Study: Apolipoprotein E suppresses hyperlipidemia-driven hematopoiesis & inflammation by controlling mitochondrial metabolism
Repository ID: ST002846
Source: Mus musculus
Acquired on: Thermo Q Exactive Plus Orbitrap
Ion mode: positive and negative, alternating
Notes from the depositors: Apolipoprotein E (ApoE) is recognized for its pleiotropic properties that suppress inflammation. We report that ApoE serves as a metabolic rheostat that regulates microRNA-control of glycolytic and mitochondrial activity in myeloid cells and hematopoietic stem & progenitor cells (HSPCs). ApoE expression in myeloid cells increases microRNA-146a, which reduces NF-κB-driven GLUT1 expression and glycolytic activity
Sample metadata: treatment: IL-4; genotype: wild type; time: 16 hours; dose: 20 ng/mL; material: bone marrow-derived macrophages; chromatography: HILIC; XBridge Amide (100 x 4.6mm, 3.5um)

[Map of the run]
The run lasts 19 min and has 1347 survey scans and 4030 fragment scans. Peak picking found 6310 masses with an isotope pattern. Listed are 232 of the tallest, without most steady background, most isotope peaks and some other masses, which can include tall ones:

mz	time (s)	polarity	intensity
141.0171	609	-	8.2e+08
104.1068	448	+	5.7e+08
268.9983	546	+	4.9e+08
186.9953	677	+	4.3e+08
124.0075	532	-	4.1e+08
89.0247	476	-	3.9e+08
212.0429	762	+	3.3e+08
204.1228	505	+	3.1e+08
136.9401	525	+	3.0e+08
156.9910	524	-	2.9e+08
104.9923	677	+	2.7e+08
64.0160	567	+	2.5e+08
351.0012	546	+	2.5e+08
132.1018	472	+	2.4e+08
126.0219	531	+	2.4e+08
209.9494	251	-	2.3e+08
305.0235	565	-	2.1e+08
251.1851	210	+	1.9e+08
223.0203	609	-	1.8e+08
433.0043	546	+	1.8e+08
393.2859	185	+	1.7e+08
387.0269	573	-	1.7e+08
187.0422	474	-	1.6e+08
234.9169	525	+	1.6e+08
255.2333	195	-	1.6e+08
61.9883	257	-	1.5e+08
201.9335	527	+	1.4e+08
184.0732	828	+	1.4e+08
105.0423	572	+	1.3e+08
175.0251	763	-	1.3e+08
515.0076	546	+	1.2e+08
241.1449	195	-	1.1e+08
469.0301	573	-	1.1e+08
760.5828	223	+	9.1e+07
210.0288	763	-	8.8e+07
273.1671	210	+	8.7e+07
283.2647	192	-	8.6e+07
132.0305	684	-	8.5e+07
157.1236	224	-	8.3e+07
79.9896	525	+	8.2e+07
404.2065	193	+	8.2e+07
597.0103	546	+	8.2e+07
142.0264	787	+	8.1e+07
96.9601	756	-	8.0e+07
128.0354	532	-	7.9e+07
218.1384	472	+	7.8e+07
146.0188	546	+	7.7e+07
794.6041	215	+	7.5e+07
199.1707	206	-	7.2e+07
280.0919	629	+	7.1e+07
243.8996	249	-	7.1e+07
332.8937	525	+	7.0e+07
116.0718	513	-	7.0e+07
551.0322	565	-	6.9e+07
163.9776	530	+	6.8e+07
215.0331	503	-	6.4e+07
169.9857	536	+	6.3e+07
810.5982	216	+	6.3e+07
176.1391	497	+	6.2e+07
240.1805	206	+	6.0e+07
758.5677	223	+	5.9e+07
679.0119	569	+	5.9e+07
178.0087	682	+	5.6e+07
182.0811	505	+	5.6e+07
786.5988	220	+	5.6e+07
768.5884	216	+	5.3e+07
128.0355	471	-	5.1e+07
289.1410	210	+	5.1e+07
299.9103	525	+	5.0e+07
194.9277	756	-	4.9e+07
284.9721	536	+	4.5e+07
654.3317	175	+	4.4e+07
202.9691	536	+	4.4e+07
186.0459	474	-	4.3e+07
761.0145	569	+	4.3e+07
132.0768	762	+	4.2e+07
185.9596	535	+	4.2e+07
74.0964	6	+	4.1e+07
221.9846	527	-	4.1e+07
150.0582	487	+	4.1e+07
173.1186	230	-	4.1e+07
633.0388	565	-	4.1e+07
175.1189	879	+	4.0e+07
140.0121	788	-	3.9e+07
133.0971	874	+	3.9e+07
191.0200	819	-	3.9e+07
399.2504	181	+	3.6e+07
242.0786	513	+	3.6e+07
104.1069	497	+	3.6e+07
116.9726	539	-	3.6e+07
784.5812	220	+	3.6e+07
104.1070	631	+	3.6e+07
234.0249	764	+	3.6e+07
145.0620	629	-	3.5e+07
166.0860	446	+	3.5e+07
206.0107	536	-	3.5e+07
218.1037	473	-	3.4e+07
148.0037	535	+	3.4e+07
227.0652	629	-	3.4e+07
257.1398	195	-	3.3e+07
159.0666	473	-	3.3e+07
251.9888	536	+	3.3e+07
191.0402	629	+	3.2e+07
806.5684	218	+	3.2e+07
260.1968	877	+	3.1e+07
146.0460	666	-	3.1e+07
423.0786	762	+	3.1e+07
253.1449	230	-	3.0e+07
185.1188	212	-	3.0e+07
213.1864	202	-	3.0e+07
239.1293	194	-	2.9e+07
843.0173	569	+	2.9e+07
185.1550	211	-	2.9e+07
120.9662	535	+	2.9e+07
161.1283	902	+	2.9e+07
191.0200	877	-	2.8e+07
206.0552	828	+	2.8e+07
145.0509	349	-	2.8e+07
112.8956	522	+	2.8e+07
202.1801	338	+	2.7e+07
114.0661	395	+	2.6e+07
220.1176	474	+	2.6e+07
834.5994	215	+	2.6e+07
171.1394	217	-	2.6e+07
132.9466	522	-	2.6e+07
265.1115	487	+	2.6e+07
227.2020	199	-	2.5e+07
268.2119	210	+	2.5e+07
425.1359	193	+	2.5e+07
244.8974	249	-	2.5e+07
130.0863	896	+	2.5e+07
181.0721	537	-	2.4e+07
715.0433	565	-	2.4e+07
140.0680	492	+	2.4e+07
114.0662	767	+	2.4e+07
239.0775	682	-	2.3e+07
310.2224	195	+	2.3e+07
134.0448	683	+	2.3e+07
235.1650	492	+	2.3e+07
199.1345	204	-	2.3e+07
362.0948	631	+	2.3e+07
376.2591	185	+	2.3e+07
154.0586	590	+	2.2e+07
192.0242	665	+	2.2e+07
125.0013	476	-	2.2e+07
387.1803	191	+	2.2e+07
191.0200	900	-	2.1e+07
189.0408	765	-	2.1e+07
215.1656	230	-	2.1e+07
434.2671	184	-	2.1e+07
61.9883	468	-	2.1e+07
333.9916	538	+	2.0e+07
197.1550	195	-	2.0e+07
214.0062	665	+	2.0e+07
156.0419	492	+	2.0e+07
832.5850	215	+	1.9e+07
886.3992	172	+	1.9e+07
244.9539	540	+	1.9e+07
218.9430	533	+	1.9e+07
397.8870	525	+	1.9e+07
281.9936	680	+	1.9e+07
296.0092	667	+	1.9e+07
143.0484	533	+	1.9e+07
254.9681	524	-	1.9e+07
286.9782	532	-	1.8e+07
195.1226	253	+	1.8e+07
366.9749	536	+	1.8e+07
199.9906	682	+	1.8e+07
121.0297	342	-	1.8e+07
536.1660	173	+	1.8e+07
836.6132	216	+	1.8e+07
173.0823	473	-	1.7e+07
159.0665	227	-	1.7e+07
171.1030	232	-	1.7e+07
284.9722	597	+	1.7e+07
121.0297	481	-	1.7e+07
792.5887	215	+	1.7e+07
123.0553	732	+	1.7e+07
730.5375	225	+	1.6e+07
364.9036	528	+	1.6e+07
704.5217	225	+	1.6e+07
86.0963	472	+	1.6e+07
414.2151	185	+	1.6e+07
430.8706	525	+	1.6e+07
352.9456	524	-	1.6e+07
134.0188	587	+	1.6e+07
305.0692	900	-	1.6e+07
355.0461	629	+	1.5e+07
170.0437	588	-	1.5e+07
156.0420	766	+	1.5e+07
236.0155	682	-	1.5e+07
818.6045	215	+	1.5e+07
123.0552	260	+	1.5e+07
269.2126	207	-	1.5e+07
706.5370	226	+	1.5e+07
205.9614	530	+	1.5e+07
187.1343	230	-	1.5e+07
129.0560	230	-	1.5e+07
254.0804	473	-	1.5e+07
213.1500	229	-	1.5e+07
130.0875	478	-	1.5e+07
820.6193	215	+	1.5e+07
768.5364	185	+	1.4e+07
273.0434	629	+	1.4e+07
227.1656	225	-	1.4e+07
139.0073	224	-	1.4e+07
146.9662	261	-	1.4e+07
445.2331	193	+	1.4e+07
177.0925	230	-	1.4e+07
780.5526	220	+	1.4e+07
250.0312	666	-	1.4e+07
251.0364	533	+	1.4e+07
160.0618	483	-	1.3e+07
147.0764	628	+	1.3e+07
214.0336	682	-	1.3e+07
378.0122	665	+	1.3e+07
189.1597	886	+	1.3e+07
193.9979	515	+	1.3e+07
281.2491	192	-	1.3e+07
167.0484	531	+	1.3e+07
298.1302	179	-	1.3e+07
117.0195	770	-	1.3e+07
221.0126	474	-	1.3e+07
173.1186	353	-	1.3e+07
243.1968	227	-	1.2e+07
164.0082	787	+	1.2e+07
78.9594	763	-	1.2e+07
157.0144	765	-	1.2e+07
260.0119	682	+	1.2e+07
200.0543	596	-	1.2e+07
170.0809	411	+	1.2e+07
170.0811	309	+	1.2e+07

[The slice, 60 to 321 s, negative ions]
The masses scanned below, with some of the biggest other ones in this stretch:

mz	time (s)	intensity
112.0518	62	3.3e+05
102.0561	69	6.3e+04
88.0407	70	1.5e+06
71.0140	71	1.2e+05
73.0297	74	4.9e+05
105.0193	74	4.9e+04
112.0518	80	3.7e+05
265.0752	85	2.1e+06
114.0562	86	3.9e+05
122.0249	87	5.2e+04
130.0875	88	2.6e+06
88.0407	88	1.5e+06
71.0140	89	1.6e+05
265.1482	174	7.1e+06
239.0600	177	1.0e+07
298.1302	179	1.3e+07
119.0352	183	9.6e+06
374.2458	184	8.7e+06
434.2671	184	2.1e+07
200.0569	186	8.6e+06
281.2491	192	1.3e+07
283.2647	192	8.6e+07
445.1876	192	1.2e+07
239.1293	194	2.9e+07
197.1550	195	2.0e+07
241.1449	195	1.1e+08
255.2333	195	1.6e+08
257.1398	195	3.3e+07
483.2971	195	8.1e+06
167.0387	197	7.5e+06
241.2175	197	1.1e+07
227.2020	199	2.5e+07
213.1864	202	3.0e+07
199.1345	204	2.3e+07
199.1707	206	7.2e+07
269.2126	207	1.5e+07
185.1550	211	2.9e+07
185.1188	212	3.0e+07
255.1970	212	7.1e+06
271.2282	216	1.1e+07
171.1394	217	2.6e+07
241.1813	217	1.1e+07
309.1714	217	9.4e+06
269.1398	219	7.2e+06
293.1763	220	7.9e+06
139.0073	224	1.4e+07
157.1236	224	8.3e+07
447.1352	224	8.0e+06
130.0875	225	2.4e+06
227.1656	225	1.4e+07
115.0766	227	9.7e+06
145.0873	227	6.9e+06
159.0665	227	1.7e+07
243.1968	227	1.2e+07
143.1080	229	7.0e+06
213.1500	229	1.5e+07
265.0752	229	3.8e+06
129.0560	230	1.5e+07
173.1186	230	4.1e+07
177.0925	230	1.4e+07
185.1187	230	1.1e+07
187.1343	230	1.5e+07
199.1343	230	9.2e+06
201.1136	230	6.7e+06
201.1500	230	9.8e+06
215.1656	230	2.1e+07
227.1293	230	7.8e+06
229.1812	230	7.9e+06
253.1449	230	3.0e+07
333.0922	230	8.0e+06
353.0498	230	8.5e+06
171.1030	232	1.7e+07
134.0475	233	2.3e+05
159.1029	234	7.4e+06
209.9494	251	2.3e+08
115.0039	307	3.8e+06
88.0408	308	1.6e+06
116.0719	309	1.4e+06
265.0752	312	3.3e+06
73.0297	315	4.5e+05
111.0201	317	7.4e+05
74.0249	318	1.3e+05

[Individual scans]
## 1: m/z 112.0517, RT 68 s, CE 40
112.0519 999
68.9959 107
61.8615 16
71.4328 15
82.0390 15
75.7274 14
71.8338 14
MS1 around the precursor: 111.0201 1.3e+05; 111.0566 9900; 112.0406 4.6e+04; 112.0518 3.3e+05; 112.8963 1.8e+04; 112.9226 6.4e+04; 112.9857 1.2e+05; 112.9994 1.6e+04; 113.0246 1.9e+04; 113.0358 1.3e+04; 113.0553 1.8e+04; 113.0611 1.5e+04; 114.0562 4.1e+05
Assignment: Ion C4H6N3O-, likely [M-H]- of C4H7N3O; structure open.

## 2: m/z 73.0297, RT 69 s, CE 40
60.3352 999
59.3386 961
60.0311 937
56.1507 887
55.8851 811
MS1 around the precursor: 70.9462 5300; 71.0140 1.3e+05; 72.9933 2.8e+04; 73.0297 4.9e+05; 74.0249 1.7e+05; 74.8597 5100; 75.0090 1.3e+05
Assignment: The ion is C3H5O2-. This scan alone may not settle the call. Much of the strong signal is not assigned to this ion.

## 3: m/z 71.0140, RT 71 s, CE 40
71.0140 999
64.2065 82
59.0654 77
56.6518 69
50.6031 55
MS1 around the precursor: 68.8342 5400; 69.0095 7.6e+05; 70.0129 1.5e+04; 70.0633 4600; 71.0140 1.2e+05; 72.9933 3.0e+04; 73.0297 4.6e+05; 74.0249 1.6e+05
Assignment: The ion is C3H3O2-. Possibly formed in the source.

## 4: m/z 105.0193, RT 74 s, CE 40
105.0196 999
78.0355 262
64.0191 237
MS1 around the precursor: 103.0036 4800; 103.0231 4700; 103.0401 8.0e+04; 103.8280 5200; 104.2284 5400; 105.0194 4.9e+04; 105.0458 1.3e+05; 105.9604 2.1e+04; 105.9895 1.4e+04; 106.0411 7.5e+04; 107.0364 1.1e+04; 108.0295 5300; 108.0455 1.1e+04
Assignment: The ion is C3H5O4-. This scan alone may not settle the call. The spectrum may be mixed.

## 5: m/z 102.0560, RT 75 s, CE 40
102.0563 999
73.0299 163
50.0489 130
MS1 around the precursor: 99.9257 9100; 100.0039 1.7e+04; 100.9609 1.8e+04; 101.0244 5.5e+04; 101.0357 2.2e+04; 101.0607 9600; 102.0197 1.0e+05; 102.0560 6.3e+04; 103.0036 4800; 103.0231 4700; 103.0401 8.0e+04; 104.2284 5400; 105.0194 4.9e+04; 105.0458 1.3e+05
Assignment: Ion C4H8NO2-, likely [M-H]- of C4H9NO2; structure open. This scan alone may not settle the call. The spectrum may be mixed.
Annotated peaks:
- 73.0299: C3H5O2-
- 102.0563: precursor
Chance of each structure for C4H9NO2 [M-H]-:
- 3-aminoisobutanoic acid, CC(CN)C(=O)O, p=0.10
- none of these, p=0.90

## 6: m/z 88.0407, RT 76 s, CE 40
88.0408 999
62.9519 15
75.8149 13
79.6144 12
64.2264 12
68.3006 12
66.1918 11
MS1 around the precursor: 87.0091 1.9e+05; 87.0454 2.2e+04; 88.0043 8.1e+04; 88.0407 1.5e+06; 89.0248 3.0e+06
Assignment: Tentative composition C3H6NO2-. Possibly formed in the source.

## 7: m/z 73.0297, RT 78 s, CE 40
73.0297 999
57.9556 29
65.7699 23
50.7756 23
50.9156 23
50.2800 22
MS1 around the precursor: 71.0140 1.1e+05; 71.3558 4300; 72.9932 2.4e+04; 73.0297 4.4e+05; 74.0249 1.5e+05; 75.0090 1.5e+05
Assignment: The ion is C3H5O2-. This scan alone may not settle the call.

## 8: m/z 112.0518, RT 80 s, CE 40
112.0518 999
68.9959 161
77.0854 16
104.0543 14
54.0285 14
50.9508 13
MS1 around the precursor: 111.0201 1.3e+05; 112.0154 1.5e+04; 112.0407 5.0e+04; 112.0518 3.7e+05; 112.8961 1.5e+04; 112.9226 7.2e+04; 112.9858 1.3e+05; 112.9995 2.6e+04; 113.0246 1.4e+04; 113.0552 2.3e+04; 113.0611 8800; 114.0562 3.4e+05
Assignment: Tentative composition C4H6N3O-.

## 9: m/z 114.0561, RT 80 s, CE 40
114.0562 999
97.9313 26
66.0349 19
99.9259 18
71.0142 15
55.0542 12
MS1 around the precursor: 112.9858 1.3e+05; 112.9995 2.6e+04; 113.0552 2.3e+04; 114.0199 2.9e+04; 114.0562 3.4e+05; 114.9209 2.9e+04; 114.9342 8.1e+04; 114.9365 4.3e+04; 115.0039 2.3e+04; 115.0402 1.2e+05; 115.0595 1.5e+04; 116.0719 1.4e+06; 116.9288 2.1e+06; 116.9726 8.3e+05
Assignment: Tentative composition C5H8NO2-.

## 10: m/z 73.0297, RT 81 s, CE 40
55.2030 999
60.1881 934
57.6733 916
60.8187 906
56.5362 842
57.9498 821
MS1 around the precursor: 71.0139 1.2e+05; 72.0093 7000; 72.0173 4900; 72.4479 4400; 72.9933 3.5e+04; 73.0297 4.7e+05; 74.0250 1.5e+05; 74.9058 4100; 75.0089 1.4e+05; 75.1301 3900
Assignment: Tentative composition C3H5O2-. This scan alone may not settle the call. Much of the strong signal is not assigned to this ion.

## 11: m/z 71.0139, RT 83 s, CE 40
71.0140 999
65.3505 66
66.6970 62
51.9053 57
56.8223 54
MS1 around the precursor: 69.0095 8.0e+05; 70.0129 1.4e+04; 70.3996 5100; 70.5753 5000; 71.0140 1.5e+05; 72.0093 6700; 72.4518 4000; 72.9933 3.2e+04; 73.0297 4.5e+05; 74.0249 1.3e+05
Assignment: The ion is C3H3O2-. Possibly formed in the source.

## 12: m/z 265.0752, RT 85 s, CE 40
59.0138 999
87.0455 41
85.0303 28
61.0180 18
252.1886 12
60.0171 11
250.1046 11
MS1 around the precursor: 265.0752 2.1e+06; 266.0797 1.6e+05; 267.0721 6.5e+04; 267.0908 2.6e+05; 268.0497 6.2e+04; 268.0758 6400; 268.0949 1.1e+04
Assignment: Tentative formulas, best first: C10H17O6S- 0.78; C11H13N4O2S- 0.09; C13H14ClN2O2- 0.08. The first would be C10H18O6S as [M-H]-. Assuming C10H17O6S-: assigned ions: 87.0455 C4H7O2-, 59.0138 C2H3O2-. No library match.

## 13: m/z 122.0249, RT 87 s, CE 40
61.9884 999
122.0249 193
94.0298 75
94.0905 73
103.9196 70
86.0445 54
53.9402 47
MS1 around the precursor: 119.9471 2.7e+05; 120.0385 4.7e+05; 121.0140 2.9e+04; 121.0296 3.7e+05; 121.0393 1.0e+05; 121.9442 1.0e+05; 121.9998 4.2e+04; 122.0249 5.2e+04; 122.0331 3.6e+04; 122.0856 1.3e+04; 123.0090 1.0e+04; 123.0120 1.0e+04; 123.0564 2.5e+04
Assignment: Tentative composition C6H4NO2-. This scan alone may not settle the call. Much of the strong signal is not assigned to this ion. The spectrum may be mixed.

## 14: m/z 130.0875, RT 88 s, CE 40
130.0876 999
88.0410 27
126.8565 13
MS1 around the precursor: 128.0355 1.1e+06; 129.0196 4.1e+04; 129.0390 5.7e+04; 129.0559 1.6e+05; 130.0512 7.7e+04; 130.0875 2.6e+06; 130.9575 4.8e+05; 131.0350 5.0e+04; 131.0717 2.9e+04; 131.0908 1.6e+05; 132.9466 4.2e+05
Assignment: The ion is C6H12NO2-. This scan alone may not settle the call.
Annotated peaks:
- 88.0410: C3H6NO2-
- 130.0876: precursor

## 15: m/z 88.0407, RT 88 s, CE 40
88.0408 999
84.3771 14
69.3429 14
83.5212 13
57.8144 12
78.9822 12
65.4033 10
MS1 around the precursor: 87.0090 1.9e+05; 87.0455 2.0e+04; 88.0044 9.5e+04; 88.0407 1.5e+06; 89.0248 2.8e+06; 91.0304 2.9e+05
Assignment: Tentative composition C3H6NO2-. This scan alone may not settle the call.

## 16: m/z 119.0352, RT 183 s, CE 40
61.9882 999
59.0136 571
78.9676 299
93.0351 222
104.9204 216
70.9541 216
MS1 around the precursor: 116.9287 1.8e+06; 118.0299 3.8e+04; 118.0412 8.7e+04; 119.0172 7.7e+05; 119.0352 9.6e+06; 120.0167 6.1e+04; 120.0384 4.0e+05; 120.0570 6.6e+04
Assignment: The ion is C4H7O4-. Much of the strong signal is not assigned to this ion.

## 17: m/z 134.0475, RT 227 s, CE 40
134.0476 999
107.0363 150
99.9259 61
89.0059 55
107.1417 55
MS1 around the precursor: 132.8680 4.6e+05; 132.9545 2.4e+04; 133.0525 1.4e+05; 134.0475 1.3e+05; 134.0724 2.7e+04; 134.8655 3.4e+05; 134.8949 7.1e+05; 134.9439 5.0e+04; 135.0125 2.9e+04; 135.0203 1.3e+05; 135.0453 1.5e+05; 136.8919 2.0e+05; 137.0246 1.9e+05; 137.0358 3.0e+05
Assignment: The ion is C5H4N5-.

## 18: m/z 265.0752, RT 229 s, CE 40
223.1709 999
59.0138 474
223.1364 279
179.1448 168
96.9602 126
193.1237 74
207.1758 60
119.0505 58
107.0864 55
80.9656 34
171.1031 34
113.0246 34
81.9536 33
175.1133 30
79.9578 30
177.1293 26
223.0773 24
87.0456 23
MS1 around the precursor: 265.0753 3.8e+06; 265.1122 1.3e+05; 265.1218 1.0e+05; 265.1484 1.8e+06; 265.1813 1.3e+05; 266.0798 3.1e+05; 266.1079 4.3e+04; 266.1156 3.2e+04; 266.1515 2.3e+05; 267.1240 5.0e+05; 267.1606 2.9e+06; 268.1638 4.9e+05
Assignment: Small ions: 107.0864 C8H11-, 59.0138 C2H3O2-. No confident formula. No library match.

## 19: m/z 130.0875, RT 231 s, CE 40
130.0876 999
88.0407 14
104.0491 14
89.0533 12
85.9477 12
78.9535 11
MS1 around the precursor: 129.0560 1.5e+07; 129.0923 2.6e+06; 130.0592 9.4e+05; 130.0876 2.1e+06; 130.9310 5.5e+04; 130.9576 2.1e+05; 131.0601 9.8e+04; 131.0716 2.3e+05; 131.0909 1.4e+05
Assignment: The ion is C6H12NO2-.

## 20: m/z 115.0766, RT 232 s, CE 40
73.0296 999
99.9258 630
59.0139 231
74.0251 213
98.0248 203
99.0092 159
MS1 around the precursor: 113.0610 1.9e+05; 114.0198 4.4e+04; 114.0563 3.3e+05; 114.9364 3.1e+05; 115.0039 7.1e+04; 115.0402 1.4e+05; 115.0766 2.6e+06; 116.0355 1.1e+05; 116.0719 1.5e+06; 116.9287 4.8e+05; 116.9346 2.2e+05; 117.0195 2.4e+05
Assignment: Ion C6H11O2-, likely [M-H]- of C6H12O2; structure open.
Annotated peaks:
- 59.0139: C2H3O2-
- 73.0296: C3H5O2-
Chance of each structure for C6H12O2 [M-H]-:
- propyl propanoate, CCCOC(=O)CC, p=0.30
- Isopropyl propionate, CCC(=O)OC(C)C, p=0.06
- none of these, p=0.64

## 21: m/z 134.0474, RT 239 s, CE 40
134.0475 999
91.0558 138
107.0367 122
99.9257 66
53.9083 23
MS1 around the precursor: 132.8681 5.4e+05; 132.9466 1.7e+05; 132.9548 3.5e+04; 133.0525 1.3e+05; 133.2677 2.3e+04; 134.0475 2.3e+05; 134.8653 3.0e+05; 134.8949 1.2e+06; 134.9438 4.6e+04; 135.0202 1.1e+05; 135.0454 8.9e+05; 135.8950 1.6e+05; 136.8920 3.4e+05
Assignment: The ion is C5H4N5-.

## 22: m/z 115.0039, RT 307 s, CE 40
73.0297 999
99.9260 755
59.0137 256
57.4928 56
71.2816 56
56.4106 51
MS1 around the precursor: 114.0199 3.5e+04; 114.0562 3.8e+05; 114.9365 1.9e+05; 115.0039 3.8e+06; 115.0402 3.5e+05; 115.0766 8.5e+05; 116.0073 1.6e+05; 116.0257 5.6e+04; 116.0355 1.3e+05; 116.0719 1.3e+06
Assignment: Ion C4H3O4-, likely [M-H]- of C4H4O4; structure open. Much of the strong signal is not assigned to this ion.

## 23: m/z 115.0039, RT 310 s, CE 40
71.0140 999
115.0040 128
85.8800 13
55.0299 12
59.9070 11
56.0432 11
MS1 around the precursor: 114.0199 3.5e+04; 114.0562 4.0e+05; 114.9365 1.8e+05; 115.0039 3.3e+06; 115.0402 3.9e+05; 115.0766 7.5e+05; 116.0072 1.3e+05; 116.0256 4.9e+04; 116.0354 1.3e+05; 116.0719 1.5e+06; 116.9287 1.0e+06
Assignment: Ion C4H3O4-, likely [M-H]- of C4H4O4; structure open. This scan alone may not settle the call.
Annotated peaks:
- 71.0140: C3H3O2-
- 115.0040: precursor
Chance of each structure for C4H4O4 [M-H]-:
- Fumaric acid, O=C(O)C=CC(=O)O, p=0.20
- 3-hydroxy-4-oxobut-2-enoic acid, O=CC(O)=CC(=O)O, p=0.05
- none of these, p=0.75

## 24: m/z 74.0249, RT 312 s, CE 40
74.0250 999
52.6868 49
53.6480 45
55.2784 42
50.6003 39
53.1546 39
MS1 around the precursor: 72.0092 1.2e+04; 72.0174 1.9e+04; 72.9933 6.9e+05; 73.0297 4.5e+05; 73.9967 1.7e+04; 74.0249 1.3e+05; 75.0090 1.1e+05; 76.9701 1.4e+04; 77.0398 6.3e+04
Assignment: The ion is C2H4NO2-. Possibly formed in the source.

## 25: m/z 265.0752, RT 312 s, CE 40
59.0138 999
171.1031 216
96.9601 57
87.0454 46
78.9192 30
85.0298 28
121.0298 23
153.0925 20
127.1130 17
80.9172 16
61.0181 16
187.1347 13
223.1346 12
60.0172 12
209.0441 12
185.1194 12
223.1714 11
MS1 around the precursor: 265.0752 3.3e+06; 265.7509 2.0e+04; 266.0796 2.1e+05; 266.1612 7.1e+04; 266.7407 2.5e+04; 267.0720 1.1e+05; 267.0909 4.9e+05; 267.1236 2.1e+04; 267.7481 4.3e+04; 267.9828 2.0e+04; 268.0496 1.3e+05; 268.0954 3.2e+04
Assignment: Formula only (level 4): C10H18O6S, [M-H]-.
Annotated peaks:
- 59.0138: C2H3O2-
- 87.0454: C4H7O2-
- 96.9601: HO4S-
- 171.1031: C9H15O3-

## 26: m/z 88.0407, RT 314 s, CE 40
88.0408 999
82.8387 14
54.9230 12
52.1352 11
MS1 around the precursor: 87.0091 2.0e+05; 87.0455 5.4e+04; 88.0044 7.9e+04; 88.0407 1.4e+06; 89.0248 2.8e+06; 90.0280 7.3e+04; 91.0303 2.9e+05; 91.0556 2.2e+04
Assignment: The ion is C3H6NO2-. This scan alone may not settle the call.

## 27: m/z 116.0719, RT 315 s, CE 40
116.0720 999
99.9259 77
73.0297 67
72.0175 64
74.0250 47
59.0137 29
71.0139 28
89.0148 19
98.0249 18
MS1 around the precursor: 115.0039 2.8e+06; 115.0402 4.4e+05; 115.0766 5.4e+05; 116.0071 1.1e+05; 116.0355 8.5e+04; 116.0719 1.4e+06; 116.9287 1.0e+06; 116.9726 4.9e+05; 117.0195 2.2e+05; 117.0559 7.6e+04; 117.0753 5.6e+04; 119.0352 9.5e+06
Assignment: The ion is C5H10NO2-.

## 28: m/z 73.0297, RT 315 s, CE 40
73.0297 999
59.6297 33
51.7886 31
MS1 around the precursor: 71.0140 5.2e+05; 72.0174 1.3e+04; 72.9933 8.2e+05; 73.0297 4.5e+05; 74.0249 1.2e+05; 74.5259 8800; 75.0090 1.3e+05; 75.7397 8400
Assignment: Tentative composition C3H5O2-. This scan alone may not settle the call. The spectrum may be mixed.

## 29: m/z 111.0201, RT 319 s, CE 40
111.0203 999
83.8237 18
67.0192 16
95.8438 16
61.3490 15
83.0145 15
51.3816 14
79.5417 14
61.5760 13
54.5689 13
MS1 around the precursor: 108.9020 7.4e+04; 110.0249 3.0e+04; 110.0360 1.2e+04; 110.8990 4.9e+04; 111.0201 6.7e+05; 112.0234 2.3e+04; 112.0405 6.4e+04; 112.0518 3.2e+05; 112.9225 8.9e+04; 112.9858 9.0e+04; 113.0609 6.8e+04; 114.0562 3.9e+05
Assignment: The ion is C4H3N2O2-.

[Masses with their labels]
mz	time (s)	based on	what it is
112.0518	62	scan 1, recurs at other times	probably C4H7N3O [M-H]- (perhaps background, or a peak's tail)
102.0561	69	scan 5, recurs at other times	probably C4H9NO2 [M-H]- (the spectrum may be mixed) (perhaps background, or a peak's tail)
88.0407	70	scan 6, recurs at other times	tentatively C3H6NO2- (perhaps background, or a peak's tail)
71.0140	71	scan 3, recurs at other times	probably C3H3O2- (perhaps background, or a peak's tail)
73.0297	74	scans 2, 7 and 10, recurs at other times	probably C3H5O2- (the spectrum may be mixed) (perhaps background, or a peak's tail)
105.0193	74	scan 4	probably C3H5O4- (the spectrum may be mixed)
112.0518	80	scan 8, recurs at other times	tentatively C4H6N3O- (perhaps background, or a peak's tail)
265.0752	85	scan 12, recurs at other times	unknown (perhaps background, or a peak's tail)
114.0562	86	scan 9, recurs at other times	tentatively C5H8NO2- (perhaps background, or a peak's tail)
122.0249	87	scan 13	tentatively C6H4NO2- (the spectrum may be mixed)
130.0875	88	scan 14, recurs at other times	probably C6H12NO2- (perhaps background, or a peak's tail)
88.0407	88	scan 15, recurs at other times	tentatively C3H6NO2- (perhaps background, or a peak's tail)
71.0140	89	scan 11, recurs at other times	probably C3H3O2- (perhaps background, or a peak's tail)
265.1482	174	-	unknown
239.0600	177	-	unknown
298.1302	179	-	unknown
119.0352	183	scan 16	probably C4H7O4- (the spectrum may be mixed)
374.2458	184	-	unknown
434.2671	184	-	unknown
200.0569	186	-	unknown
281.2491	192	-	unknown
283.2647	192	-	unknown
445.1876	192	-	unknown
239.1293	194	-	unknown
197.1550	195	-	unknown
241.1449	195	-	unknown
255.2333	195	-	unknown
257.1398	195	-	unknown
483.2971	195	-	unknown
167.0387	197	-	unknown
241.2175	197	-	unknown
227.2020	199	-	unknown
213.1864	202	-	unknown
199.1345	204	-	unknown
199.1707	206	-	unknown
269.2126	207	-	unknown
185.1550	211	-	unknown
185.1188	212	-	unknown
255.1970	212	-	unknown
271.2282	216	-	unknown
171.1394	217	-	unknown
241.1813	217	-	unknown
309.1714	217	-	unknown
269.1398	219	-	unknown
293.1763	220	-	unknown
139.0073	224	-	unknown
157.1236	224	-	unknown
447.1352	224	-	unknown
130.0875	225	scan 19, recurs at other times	probably C6H12NO2- (perhaps background, or a peak's tail)
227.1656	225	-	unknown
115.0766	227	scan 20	probably C6H12O2 [M-H]-
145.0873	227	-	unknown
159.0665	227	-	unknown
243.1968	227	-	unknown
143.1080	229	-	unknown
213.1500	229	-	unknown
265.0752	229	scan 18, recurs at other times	unknown (perhaps background, or a peak's tail)
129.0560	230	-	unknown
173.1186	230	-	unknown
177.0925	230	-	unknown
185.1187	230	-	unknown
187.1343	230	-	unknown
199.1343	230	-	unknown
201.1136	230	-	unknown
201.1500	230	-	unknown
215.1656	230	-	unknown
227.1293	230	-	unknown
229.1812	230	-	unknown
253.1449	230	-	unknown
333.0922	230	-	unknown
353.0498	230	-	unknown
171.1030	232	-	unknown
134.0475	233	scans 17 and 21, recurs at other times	probably C5H4N5- (perhaps background, or a peak's tail)
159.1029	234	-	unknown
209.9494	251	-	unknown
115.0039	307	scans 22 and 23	probably C4H4O4 [M-H]- (the spectrum may be mixed)
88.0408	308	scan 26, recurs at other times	probably C3H6NO2- (perhaps background, or a peak's tail)
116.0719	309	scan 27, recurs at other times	probably C5H10NO2- (perhaps background, or a peak's tail)
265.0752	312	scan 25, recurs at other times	probably C10H18O6S [M-H]- (perhaps background, or a peak's tail)
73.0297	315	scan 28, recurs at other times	tentatively C3H5O2- (the spectrum may be mixed) (perhaps background, or a peak's tail)
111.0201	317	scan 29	probably C4H3N2O2-
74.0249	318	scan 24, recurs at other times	probably C2H4NO2- (perhaps background, or a peak's tail)